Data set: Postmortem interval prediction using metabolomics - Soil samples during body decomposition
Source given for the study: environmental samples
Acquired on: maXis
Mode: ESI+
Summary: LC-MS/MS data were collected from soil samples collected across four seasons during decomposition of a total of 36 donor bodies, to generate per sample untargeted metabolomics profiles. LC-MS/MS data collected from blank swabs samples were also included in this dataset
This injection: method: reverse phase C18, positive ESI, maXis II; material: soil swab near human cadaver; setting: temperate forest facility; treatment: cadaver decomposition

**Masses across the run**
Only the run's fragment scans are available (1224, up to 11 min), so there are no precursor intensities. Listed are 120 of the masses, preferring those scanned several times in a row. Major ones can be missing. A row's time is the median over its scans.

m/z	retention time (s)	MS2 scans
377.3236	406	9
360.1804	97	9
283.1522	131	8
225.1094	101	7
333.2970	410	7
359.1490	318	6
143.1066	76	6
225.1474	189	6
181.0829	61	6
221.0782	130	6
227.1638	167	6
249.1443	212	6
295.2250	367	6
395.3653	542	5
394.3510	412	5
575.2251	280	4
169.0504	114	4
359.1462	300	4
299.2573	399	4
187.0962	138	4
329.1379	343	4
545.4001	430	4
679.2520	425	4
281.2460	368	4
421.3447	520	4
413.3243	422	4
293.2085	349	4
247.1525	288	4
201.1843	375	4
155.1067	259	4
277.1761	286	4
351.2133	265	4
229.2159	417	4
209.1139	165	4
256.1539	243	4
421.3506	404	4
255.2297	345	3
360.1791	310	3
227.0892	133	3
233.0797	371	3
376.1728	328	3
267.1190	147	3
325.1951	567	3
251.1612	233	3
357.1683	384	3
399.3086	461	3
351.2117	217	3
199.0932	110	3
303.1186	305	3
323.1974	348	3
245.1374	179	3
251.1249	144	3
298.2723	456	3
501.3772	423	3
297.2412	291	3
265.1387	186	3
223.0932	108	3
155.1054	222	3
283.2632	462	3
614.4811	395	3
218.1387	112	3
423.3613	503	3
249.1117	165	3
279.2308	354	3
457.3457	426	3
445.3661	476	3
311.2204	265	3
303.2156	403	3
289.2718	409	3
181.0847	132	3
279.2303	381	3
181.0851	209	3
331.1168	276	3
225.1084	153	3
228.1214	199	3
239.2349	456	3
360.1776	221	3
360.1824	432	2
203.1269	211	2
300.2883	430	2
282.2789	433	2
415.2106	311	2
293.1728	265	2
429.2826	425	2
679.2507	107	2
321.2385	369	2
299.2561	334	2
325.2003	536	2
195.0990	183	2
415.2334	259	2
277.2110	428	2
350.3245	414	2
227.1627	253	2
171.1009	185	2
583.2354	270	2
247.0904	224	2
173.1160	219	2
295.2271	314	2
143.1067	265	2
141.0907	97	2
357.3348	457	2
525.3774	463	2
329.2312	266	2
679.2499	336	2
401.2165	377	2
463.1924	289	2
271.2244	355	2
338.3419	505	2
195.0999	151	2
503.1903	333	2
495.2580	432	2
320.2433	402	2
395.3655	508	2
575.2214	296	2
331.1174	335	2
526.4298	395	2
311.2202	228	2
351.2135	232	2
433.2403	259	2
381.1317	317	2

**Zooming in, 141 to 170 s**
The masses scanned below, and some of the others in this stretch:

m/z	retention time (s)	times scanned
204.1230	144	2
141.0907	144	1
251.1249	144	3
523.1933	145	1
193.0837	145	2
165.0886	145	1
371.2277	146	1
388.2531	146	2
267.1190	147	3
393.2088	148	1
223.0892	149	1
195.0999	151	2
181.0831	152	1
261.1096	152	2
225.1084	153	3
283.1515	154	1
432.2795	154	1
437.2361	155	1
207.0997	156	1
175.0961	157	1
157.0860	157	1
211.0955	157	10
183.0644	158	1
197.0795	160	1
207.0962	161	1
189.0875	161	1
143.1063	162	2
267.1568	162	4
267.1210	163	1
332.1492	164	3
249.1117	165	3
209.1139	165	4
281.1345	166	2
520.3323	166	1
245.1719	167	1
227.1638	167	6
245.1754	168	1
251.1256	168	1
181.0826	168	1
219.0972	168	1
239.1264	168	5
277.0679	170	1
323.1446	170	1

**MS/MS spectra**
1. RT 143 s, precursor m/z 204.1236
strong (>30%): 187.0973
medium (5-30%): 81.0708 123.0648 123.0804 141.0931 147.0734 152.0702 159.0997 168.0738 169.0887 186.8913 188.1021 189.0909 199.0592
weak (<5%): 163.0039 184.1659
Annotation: C9H18NO4+; most likely C9H14O4 as [M+NH4]+. No structure assigned. This scan alone may not settle the call.
Peak assignments:
187.0973 C9H15O4+
159.0997 C8H15O3+
152.0702 C8H10NO2+
123.0804 C8H11O+
123.0648 C4H11O4+
81.0708 C6H9+

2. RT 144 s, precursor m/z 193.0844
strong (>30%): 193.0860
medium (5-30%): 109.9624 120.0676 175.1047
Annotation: Best ion formula, uncertain: C11H13O3+. This ion alone may not settle the call.

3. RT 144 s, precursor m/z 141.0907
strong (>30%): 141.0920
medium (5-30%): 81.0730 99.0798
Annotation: Best ion formula, uncertain: C8H13O2+. May be an in-source fragment.
Peak assignments:
141.0920 precursor
99.0798 C6H11O+

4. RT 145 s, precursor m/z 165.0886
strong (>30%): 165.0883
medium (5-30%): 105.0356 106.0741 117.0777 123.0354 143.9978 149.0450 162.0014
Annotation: Composition C8H14NaO2+; not identified further. This ion alone may not settle the call.

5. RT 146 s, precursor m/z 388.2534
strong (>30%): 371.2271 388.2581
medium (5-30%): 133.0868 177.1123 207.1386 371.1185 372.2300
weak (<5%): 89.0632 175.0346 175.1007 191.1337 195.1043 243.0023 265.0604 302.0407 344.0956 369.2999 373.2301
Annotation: Best ion formula, uncertain: C16H38NO9+. This ion alone may not settle the call.
Peak assignments:
388.2581 precursor
371.2271 C16H35O9+
207.1386 C13H19O2+
177.1123 C8H17O4+
133.0868 C6H13O3+

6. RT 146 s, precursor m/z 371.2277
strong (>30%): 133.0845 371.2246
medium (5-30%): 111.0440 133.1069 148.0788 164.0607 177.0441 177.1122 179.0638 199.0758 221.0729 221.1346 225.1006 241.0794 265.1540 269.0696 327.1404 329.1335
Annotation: Best ion formula, uncertain: C16H35O9+. This scan alone may not settle the call.

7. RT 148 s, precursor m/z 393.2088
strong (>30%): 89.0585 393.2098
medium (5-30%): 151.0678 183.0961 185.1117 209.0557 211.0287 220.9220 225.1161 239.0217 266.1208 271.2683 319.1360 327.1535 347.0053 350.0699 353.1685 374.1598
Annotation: Best ion formula, uncertain: C16H34NaO9+. This ion alone may not settle the call. Much of the strong signal is not assigned to this ion.

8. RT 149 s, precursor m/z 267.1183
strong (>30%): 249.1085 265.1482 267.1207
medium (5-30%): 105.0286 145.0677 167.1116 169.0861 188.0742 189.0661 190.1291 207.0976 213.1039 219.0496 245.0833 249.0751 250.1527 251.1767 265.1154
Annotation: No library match. Formula: undetermined. Losses from the precursor: H2O to 249.1085, C2H4O2 to 207.0976.

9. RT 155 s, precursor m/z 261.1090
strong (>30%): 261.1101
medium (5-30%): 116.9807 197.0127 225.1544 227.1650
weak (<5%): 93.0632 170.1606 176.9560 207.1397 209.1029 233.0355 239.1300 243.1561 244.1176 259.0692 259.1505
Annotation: Best ion formula, uncertain: C13H18NaO4+. This ion alone may not settle the call.

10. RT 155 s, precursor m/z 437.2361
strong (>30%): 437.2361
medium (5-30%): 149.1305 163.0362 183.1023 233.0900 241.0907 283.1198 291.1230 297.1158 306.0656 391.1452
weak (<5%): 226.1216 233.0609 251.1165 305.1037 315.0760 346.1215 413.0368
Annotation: Best ion formula, uncertain: C18H38NaO10+. This ion alone may not settle the call.

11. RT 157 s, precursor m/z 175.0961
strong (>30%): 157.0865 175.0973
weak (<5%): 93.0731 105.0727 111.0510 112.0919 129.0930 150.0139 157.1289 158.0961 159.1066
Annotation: Tentatively Suberic acid, O=C(O)CCCCCCC(=O)O (C8H14O4, [M+H]+). This scan alone may not settle the call.
Peak assignments:
175.0973 precursor
157.0865 C8H13O3+
Chance of each structure for C8H14O4 [M+H]+:
Suberic acid, O=C(O)CCCCCCC(=O)O (0.56)
other (0.44)

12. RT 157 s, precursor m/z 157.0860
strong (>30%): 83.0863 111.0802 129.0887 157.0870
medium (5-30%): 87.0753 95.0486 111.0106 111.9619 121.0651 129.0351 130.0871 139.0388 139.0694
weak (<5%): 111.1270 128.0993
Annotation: C8H13O3+; most likely C8H12O3 as [M+H]+. No structure assigned. This scan alone may not settle the call.
Peak assignments:
157.0870 precursor
121.0651 C8H9O+
111.0802 C7H11O+
95.0486 C6H7O+
83.0863 C6H11+

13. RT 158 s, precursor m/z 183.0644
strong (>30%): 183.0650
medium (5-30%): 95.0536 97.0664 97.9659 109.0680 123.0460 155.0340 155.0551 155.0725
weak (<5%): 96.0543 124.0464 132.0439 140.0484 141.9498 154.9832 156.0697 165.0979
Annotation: C9H11O4+; most likely C9H10O4 as [M+H]+. No structure assigned.

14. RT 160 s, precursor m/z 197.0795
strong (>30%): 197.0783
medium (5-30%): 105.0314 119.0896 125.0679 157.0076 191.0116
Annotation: Elutes with scan 11, and together they fit one molecule, C8H14O4, as [M+H]+ there and [M+Na]+ here. That would make the ion C8H14NaO4+.

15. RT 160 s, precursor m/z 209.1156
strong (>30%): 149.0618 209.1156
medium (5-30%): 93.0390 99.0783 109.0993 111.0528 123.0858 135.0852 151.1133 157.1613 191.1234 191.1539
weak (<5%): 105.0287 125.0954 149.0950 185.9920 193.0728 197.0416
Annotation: Best ion formula, uncertain: C12H17O3+. This scan alone may not settle the call.

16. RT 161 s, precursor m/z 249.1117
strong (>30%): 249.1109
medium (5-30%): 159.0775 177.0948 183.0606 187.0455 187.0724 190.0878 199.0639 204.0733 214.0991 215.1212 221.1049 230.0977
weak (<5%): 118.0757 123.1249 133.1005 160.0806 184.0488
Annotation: Best ion formula, uncertain: C14H17O4+. This scan alone may not settle the call.

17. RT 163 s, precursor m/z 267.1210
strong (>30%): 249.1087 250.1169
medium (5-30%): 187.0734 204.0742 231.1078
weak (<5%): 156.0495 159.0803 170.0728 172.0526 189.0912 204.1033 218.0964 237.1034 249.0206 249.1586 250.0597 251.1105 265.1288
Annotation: Best ion formula, uncertain: C14H19O5+. May be an in-source fragment.

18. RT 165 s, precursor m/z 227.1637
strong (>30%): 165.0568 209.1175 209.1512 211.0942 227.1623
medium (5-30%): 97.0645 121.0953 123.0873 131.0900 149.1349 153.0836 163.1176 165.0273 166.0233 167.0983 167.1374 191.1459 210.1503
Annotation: Composition C13H23O3+; not identified further. This scan alone may not settle the call.

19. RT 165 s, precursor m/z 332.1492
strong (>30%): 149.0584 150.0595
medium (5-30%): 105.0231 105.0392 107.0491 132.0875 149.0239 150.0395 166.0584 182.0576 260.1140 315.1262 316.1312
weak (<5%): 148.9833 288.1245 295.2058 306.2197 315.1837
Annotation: Best ion formula, uncertain: C18H22NO5+.
Peak assignments:
315.1262 C18H19O5+
288.1245 C16H18NO4+
150.0395 C4H8NO5+
149.0584 C9H9O2+
149.0239 C8H5O3+
107.0491 C7H7O+

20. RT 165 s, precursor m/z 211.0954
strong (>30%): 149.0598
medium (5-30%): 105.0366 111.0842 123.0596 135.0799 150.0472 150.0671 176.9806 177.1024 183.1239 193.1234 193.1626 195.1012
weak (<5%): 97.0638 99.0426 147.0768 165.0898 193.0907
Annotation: [M+H]+ of C11H14O4, probably 2-(2-Hydroxyethoxy)ethyl benzoate, O=C(OCCOCCO)c1ccccc1. Likely class: Benzene and substituted derivatives. This scan alone may not settle the call.
Peak assignments:
149.0598 C9H9O2+ (*CCOC(=O)c1ccccc1)
135.0799 C9H11O+
97.0638 C6H9O+
Chance of each structure for C11H14O4 [M+H]+:
2-(2-Hydroxyethoxy)ethyl benzoate, O=C(OCCOCCO)c1ccccc1 (0.71)
other (0.29)

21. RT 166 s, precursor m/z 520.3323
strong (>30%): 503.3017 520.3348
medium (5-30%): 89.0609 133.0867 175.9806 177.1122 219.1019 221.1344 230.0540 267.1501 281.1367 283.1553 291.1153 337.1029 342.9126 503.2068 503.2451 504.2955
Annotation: Best ion formula, uncertain: C22H50NO12+.
Peak assignments:
520.3348 precursor
504.2955 C21H46NO12+
503.3017 C22H47O12+
283.1553 C15H23O5+
281.1367 C15H21O5+
221.1344 C17H17+
219.1019 C13H15O3+
177.1122 C8H17O4+
133.0867 C6H13O3+
89.0609 C4H9O2+

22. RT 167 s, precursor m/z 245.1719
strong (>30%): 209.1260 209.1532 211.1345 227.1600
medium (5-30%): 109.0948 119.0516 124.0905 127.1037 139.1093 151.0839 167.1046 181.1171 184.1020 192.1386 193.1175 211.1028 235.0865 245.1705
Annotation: Best ion formula, uncertain: C13H25O4+. This ion alone may not settle the call.

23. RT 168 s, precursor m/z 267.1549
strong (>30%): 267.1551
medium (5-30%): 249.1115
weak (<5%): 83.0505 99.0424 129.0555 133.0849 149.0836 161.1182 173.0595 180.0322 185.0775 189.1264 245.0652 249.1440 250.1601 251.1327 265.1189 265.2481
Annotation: Best ion formula, uncertain: C13H24NaO4+. This scan alone may not settle the call.

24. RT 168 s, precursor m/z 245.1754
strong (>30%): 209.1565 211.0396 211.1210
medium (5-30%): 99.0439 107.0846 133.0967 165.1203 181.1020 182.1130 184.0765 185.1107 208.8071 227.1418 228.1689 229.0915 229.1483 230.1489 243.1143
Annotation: Best ion formula, uncertain: C13H25O4+. This ion alone may not settle the call. Much of the strong signal is not assigned to this ion.

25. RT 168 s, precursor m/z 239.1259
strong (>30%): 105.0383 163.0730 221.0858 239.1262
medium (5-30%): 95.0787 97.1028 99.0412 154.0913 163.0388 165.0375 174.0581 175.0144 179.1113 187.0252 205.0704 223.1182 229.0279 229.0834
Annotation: Composition C13H19O4+; not identified further. This scan alone may not settle the call. Much of the strong signal is not assigned to this ion.

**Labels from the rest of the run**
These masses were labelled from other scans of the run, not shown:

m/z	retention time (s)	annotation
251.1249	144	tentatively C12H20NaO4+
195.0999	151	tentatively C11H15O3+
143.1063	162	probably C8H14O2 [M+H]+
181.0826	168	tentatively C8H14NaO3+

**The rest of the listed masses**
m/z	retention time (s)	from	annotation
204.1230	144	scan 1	probably C9H14O4 [M+NH4]+
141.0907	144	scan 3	tentatively C8H13O2+
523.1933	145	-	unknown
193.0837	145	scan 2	tentatively C11H13O3+
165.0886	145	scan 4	probably C8H14NaO2+
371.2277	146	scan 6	tentatively C16H35O9+
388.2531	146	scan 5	tentatively C16H38NO9+
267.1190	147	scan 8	unknown
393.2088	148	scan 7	tentatively C16H34NaO9+ (the spectrum may be mixed)
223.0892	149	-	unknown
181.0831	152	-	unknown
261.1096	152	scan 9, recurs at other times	tentatively C13H18NaO4+ (perhaps background, or a peak's tail)
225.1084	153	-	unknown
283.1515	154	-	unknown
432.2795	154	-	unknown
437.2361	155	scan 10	tentatively C18H38NaO10+
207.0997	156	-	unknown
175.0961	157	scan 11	tentatively Suberic acid, C8H14O4 [M+H]+
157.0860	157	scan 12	probably C8H12O3 [M+H]+
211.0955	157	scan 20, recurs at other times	likely 2-(2-Hydroxyethoxy)ethyl benzoate, C11H14O4 [M+H]+, usually a lab contaminant (perhaps background, or a peak's tail)
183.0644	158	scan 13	probably C9H10O4 [M+H]+
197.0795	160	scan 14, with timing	probably [M+Na]+ of the molecule that gives 175.0961 (tentatively Suberic acid)
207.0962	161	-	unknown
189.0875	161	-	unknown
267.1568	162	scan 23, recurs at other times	tentatively C13H24NaO4+ (perhaps background, or a peak's tail)
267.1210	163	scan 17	tentatively C14H19O5+
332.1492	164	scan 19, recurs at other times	tentatively C18H22NO5+ (perhaps background, or a peak's tail)
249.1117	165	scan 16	tentatively C14H17O4+
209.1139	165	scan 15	tentatively C12H17O3+
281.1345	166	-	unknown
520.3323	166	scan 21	tentatively C22H50NO12+
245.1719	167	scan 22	tentatively C13H25O4+
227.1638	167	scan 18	probably C13H23O3+
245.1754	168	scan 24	tentatively C13H25O4+ (the spectrum may be mixed)
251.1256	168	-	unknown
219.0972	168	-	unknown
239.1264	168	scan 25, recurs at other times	probably C13H19O4+ (the spectrum may be mixed) (perhaps background, or a peak's tail)
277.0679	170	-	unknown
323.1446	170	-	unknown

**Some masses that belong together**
- At 157 s, 2 masses probably come from one molecule, tentatively Suberic acid (C8H14O4): 175.0961 [M+H]+ and 197.0795 [M+Na]+.